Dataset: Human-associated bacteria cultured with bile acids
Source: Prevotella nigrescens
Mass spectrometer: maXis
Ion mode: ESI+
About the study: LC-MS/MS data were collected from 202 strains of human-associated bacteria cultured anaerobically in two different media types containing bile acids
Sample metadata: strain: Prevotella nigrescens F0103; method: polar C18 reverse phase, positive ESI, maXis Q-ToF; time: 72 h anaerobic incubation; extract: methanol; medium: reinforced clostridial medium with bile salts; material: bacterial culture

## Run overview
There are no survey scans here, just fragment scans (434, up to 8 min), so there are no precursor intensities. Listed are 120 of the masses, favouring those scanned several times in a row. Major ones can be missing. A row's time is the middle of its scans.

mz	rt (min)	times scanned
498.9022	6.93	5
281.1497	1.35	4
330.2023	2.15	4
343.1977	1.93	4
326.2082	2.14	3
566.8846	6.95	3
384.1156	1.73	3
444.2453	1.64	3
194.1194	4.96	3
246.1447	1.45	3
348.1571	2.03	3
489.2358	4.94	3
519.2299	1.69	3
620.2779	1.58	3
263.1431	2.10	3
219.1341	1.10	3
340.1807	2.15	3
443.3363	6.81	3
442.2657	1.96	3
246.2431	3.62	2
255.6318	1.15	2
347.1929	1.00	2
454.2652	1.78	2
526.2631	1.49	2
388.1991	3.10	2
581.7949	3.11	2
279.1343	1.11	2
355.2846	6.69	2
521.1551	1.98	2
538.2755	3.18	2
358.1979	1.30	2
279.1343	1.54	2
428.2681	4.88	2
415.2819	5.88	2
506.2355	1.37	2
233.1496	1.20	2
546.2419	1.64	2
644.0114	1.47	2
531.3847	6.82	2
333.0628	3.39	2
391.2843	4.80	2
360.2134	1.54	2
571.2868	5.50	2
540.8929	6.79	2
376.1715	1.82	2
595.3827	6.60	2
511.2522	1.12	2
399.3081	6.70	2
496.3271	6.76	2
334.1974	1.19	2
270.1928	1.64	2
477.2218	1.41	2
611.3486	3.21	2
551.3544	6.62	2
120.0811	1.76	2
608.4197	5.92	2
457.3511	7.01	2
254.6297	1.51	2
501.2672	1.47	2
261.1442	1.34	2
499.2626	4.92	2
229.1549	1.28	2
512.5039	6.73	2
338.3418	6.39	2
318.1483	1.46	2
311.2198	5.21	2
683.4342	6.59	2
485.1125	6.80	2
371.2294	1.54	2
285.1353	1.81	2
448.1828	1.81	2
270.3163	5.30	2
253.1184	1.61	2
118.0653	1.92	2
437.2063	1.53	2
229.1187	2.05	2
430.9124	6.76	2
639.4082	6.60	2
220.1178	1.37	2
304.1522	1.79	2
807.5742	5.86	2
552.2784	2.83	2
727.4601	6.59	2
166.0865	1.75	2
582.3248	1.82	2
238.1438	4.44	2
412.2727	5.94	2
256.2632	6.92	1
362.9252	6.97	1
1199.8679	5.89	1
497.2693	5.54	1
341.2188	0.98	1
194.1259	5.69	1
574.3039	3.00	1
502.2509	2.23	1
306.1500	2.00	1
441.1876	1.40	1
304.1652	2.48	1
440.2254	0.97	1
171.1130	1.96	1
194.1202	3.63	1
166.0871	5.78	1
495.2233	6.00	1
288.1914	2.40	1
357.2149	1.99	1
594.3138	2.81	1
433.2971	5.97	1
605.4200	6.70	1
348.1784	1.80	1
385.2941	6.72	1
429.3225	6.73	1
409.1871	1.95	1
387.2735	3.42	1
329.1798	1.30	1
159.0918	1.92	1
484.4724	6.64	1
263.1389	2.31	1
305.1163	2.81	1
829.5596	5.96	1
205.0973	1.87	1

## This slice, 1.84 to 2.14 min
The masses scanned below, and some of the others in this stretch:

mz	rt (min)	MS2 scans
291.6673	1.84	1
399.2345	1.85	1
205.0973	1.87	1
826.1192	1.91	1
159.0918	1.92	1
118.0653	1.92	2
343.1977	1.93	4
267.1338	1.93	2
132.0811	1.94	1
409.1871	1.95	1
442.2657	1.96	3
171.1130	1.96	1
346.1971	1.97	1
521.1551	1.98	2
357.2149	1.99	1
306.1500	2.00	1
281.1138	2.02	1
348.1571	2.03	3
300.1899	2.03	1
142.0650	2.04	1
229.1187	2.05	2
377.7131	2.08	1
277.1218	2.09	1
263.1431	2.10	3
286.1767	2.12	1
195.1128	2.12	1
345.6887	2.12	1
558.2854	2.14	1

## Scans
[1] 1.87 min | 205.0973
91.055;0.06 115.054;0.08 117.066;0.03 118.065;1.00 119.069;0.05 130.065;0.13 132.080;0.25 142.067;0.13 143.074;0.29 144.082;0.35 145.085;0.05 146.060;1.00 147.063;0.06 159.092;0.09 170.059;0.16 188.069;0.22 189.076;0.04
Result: Level 2: Tryptophan | C11H12N2O2 | [M+H]+ | NC(Cc1c[nH]c2ccccc12)C(=O)O. Class: Organoheterocyclic compounds > Indoles and derivatives.
Annotated peaks:
  170.059 C11H8NO+ (H2O + NH3 lost)
  159.092 C10H11N2+ tryptophan immonium
  146.060 C9H8NO+ (C2H5NO lost)
  144.082 C10H10N+ (CH3NO2 lost)
  143.074 C10H9N+•
  132.080 C9H10N+ from *Cc1c[nH]c2ccccc12
  130.065 C9H8N+ indolylmethyl (quinolinium)
  118.065 C8H8N+ from *c1c[nH]c2ccccc12
  117.066 C4H9N2O2+ (C7H4 lost)
  115.054 C9H7+ (C2H6N2O2 lost)
  91.055 C7H7+

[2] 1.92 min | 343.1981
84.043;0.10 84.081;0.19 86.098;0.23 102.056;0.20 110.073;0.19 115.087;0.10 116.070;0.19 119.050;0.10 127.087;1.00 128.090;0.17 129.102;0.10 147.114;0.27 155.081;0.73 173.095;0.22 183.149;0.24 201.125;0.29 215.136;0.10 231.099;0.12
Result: Best ion formula, uncertain: C15H27N4O5+. This scan alone may not settle the call. Estimated probability 0.75.
Annotated peaks:
  231.099 C12H13N3O2+•
  183.149 C10H19N2O+
  173.095 C12H13O+
  155.081 C7H11N2O2+
  147.114 C6H15N2O2+
  129.102 C6H13N2O+
  127.087 C6H11N2O+
  119.050 C8H7O+
  115.087 C5H11N2O+
  102.056 C4H8NO2+
  84.081 C5H10N+

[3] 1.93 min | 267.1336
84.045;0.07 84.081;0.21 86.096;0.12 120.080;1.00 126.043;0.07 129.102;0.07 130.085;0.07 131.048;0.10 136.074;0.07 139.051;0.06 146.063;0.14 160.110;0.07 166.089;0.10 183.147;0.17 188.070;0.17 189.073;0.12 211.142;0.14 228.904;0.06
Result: Best ion formula, uncertain: C13H19N2O4+. Estimated probability 0.54.
Annotated peaks:
  188.070 C11H10NO2+
  131.048 C9H7O+
  130.085 C6H12NO2+
  129.102 C6H13N2O+
  120.080 C8H10N+
  86.096 C5H12N+
  84.081 C5H10N+

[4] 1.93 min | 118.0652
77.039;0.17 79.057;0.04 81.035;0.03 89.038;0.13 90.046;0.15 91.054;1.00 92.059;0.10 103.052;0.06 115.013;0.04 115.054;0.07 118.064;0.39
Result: Ion formula C8H8N+; adduct and structure open. This scan alone may not settle the call. Estimated probability 0.98.
Annotated peaks:
  118.064 precursor
  91.054 C7H7+ (HCN lost)
  90.046 C7H6+•
  89.038 C7H5+ (CH3N lost)
  77.039 C6H5+ (C2H3N lost)

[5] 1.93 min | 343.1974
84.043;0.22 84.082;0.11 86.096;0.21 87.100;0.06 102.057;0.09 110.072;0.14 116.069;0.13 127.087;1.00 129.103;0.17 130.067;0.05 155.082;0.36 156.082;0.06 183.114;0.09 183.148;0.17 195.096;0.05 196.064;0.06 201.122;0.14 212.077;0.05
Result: Best ion formula, uncertain: C15H27N4O5+. This scan alone may not settle the call. Estimated probability 0.75.
Annotated peaks:
  201.122 C9H17N2O3+
  195.096 C6H15N2O5+
  183.148 C10H19N2O+
  183.114 C9H15N2O2+
  155.082 C7H11N2O2+
  127.087 C6H11N2O+
  86.096 C5H12N+

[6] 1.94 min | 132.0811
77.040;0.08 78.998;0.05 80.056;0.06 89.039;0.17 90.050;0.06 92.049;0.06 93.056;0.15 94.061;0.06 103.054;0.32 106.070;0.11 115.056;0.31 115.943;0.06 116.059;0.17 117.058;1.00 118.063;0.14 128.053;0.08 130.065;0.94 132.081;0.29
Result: Ion formula C9H10N+; adduct and structure open. This scan alone may not settle the call.

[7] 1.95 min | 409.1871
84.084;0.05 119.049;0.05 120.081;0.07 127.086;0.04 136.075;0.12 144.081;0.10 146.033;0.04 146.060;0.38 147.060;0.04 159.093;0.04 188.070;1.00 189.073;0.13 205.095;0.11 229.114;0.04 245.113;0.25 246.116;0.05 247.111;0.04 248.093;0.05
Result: Appears at about the same time as scan 1, and the two masses fit one molecule, C11H12N2O2, as [M+H]+ there and [2M+H]+ here. The ion is then C22H25N4O4+.
Annotated peaks:
  248.093 C13H14NO4+
  188.070 C11H10NO2+
  146.060 C9H8NO+
  144.081 C10H10N+
  136.075 C6H8N4+•
  127.086 C6H11N2O+
  120.081 C8H10N+
  119.049 C8H7O+
Ranked candidates:
  Tryptophan, NC(Cc1c[nH]c2ccccc12)C(=O)O as [2M+H]+ (25%)
  NCC(=O)NC(Cc1ccccc1)C(=O)NC(Cc1c[nH]c2ccccc12)C(=O)O as [M+H]+ (9%)
  NC(Cc1ccccc1)C(=O)NCC(=O)NC(Cc1c[nH]c2ccccc12)C(=O)O as [M+H]+ (4%)
  something else (62%)

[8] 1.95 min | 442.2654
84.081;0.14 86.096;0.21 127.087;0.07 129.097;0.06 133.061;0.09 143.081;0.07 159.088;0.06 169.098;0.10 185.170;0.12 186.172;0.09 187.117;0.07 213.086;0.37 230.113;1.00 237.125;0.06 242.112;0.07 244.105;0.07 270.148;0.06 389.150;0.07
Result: Ion C20H36N5O6+, likely [M+H]+ of C20H35N5O6; structure open. This scan alone may not settle the call. Estimated probability 0.92.
Annotated peaks:
  270.148 C17H20NO2+
  244.105 C8H14N5O4+
  237.125 C12H17N2O3+
  230.113 C9H16N3O4+
  186.172 C8H20N5+
  159.088 C5H11N4O2+
  143.081 C6H11N2O2+
  133.061 C4H9N2O3+
  127.087 C6H11N2O+
  86.096 C5H12N+
  84.081 C5H10N+
Ranked candidates for C20H35N5O6 [M+H]+:
  CC(C)CC(N)C(=O)NC(C(=O)N1CCCC1C(=O)NC(CC(N)=O)C(=O)O)C(C)C (in silico) (8%)
  CCC(C)C(N)C(=O)NC(C(=O)N1CCCC1C(=O)NC(CC(N)=O)C(=O)O)C(C)C (in silico) (5%)
  something else (87%)

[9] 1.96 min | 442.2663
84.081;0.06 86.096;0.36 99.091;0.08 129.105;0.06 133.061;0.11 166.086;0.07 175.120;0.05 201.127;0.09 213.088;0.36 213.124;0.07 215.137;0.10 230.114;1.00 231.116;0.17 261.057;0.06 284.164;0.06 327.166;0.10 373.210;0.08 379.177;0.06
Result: Best ion formula, uncertain: C20H36N5O6+. Estimated probability 0.80.
Annotated peaks:
  327.166 C14H23N4O5+
  284.164 C18H22NO2+
  230.114 C9H16N3O4+
  213.124 C10H17N2O3+
  213.088 C9H13N2O4+
  201.127 C14H17O+
  175.120 C6H15N4O2+
  166.086 C9H12NO2+
  133.061 C4H9N2O3+
  99.091 C5H11N2+
  86.096 C5H12N+
  84.081 C5H10N+

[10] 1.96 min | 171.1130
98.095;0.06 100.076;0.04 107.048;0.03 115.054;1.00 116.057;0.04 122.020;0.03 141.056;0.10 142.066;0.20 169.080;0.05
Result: Best ion formula, uncertain: C8H15N2O2+. Much of the strong signal is not assigned to this ion.

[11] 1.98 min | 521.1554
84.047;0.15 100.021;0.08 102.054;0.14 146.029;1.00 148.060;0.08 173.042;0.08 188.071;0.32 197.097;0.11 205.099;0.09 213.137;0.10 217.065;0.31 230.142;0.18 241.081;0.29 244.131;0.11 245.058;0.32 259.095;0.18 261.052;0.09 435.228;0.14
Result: No annotation.

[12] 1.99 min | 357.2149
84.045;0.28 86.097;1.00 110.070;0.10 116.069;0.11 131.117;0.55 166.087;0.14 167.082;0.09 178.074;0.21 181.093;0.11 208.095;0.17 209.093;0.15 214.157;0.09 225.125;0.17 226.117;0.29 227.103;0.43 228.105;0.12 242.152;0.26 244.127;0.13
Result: [M+H]+ of C16H28N4O5; a weak lead is Ile-Gln-Pro, CCC(C)C(N)C(=O)NC(CCC(N)=O)C(=O)N1CCCC1C(=O)O or something close to it. Estimated probability 0.50. Likely class: Carboxylic acids and derivatives.
Annotated peaks:
  227.103 C10H15N2O4+
  225.125 C14H15N3+•
  209.093 C10H13N2O3+
  208.095 C9H12N4O2+•
  181.093 C4H13N4O4+
  178.074 C9H10N2O2+•
  167.082 C8H11N2O2+
  166.087 C9H12NO2+
  86.097 C5H12N+
  84.045 C4H6NO+

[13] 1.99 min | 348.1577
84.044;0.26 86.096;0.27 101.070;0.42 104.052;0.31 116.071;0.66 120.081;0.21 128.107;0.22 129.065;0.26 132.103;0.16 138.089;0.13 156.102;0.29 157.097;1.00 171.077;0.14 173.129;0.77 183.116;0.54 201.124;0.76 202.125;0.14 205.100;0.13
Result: Best ion formula, uncertain: C14H26N3O5S+. Estimated probability 0.59.
Annotated peaks:
  205.100 C8H17N2O2S+
  201.124 C9H17N2O3+
  173.129 C8H17N2O2+
  171.077 C7H11N2O3+
  157.097 C7H13N2O2+
  156.102 C8H14NO2+
  132.103 C6H14NO2+
  128.107 C7H14NO+
  120.081 C8H10N+
  116.071 C5H10NO2+
  104.052 C4H10NS+
  101.070 C4H9N2O+
  86.096 C5H12N+
  84.044 C4H6NO+
Ranked candidates for C14H25N3O5S [M+H]+:
  Thr-Met-Pro, CSCCC(NC(=O)C(N)C(C)O)C(=O)N1CCCC1C(=O)O (14%)
  something else (86%)

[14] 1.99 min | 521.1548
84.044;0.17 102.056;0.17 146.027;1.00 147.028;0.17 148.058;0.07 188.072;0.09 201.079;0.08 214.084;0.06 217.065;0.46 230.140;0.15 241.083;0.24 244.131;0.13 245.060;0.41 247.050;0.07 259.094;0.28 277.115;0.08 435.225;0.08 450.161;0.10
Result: By mass alone: 102.056 C4H8NO2+, 84.044 C4H6NO+.

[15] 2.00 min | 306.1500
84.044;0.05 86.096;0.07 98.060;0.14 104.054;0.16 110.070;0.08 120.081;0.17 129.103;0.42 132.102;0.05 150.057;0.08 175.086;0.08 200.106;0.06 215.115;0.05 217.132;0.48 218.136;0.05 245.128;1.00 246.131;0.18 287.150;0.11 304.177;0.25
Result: Best ion formula, uncertain: C12H24N3O4S+. This scan alone may not settle the call. Much of the strong signal is not assigned to this ion.

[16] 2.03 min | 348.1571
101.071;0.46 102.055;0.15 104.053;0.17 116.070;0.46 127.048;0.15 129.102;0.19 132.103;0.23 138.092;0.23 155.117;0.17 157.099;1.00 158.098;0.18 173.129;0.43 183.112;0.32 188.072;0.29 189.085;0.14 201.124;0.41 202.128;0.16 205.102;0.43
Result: Best ion formula, uncertain: C17H22N3O5+. This scan alone may not settle the call. Estimated probability 0.73.
Annotated peaks:
  205.102 C16H13+
  201.124 C9H17N2O3+
  173.129 C8H17N2O2+
  155.117 C8H15N2O+
  138.092 C8H12NO+
  132.103 C6H14NO2+
  129.102 C6H13N2O+
  116.070 C5H10NO2+
  102.055 C4H8NO2+
  101.071 C4H9N2O+

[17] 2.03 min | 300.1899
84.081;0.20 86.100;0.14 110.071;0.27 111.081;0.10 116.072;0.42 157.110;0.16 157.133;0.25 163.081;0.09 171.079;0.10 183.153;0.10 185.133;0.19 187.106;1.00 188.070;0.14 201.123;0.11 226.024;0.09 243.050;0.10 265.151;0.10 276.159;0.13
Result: Best ion formula, uncertain: C14H26N3O4+. This scan alone may not settle the call.

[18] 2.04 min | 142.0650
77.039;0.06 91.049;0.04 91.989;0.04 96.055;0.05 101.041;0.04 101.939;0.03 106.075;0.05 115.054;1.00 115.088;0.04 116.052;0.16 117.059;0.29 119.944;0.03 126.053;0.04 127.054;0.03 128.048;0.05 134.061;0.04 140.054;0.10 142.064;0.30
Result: Best ion formula, uncertain: C10H8N+. This scan alone may not settle the call. Estimated probability 0.89.
Annotated peaks:
  142.064 precursor
  115.054 C9H7+ (HCN lost)
  77.039 C6H5+ (C4H3N lost)

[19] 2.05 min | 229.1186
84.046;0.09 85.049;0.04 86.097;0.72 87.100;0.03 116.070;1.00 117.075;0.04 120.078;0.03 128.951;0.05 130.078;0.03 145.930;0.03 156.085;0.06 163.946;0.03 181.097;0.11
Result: Ion C10H17N2O4+, likely [M+H]+ of C10H16N2O4; structure open. Estimated probability 0.72. Likely class: Carboxylic acids and derivatives.
Annotated peaks:
  181.097 C9H13N2O2+ (CH4O2 lost)
  116.070 C5H10NO2+
  86.097 C5H12N+

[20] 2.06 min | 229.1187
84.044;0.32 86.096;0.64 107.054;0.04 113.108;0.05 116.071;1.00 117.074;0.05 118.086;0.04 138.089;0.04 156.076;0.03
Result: Ion C10H17N2O4+, likely [M+H]+ of C10H16N2O4; structure open. Estimated probability 0.76. Likely class: Carboxylic acids and derivatives.
Annotated peaks:
  118.086 C5H12NO2+
  116.071 C5H10NO2+
  113.108 C6H13N2+
  86.096 C5H12N+
  84.044 C4H6NO+

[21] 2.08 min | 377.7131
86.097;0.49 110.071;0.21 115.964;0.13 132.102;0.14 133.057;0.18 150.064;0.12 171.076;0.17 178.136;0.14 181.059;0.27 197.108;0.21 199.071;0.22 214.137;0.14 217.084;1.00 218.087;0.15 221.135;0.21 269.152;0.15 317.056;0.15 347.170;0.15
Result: By mass alone: 171.076 C7H11N2O3+, 86.097 C5H12N+.

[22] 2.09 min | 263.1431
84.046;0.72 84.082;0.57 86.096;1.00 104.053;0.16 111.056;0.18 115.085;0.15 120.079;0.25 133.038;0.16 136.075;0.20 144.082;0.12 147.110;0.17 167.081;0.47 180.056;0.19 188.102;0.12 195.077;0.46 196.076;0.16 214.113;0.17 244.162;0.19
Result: [M+H]+ of C11H22N2O3S; a weak lead is H-Ile-Met-OH, CCC(C)C(N)C(=O)NC(CCSC)C(=O)O or something close to it. Estimated probability 0.52. Likely class: Carboxylic acids and derivatives. This scan alone may not settle the call.
Annotated peaks:
  167.081 C8H11N2O2+
  136.075 C8H10NO+
  111.056 C5H7N2O+
  104.053 C4H10NS+
  86.096 C5H12N+
  84.082 C5H10N+
Ranked candidates for C11H22N2O3S [M+H]+:
  H-Ile-Met-OH, CCC(C)C(N)C(=O)NC(CCSC)C(=O)O (12%)
  Leu-met, CSCCC(NC(=O)C(N)CC(C)C)C(=O)O (4%)
  something else (84%)

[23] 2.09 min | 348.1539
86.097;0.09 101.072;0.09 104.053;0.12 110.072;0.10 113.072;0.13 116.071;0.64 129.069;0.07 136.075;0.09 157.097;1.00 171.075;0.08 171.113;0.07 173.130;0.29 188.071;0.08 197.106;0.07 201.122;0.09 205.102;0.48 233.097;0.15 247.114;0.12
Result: Ion C17H22N3O5+, likely [M+H]+ of C17H21N3O5; structure open. This scan alone may not settle the call. Estimated probability 0.77.
Annotated peaks:
  197.106 C13H13N2+
  188.071 C11H10NO2+
  171.113 C8H15N2O2+
  157.097 C7H13N2O2+
  136.075 C8H10NO+
  129.069 C10H9+
  116.071 C5H10NO2+
  86.097 C5H12N+

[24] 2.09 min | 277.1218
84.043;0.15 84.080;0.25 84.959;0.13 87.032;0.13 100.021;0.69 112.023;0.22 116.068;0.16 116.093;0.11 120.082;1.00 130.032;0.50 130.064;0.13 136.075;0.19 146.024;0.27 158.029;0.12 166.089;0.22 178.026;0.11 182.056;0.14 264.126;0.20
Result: Tentative formulas, best first: C11H21N2O4S+, score 0.32. By mass alone: 130.064 C9H8N+, 120.082 C8H10N+, 84.080 C5H10N+.

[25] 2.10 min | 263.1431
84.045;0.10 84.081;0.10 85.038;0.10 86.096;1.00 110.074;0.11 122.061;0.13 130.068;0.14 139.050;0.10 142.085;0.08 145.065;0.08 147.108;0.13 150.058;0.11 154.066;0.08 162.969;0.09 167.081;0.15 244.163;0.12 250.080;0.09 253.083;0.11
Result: [M+H]+ of C11H22N2O3S; a weak lead is H-Ile-Met-OH, CCC(C)C(N)C(=O)NC(CCSC)C(=O)O or something close to it. Estimated probability 0.57. Likely class: Carboxylic acids and derivatives.
Annotated peaks:
  167.081 C8H11N2O2+
  150.058 C5H12NO2S+
  142.085 C7H12NO2+
  139.050 C6H7N2O2+
  130.068 C6H12NS+
  86.096 C5H12N+
  84.081 C5H10N+
  84.045 C4H6NO+
Ranked candidates for C11H22N2O3S [M+H]+:
  H-Ile-Met-OH, CCC(C)C(N)C(=O)NC(CCSC)C(=O)O (23%)
  Leu-met, CSCCC(NC(=O)C(N)CC(C)C)C(=O)O (5%)
  something else (72%)

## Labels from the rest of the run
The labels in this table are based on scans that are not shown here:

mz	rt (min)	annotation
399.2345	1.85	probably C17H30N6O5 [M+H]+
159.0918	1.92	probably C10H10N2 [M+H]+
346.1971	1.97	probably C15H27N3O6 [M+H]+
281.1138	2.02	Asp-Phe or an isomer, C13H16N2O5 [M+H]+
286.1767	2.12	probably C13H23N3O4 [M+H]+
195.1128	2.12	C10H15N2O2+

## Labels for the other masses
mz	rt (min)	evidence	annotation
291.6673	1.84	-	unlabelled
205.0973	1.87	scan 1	putatively Tryptophan, C11H12N2O2 [M+H]+
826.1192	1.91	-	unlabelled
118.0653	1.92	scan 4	probably C8H8N+
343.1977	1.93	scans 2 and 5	tentatively C15H27N4O5+
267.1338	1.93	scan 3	tentatively C13H19N2O4+
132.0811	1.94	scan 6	probably C9H10N+
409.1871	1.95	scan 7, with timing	probably [2M+H]+ of the molecule that gives 205.0973 (putatively Tryptophan)
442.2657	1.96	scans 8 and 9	probably C20H35N5O6 [M+H]+
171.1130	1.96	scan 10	tentatively C8H15N2O2+ (the spectrum may be mixed)
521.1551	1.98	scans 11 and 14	unlabelled
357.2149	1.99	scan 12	tentatively Ile-Gln-Pro or an isomer, C16H28N4O5 [M+H]+
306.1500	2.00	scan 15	tentatively C12H24N3O4S+ (the spectrum may be mixed)
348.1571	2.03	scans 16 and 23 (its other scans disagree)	probably C17H21N3O5 [M+H]+
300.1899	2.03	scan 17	tentatively C14H26N3O4+
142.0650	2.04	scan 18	tentatively C10H8N+
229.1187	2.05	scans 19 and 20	probably C10H16N2O4 [M+H]+
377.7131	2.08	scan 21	unlabelled
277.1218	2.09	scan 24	unlabelled
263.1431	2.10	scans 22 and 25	tentatively H-Ile-Met-OH or an isomer, C11H22N2O3S [M+H]+
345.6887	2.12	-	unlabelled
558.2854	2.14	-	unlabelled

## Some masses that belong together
- At 1.87 min, 2 masses probably come from one molecule, putatively Tryptophan (C11H12N2O2): 205.0973 [M+H]+ and 409.1871 [2M+H]+.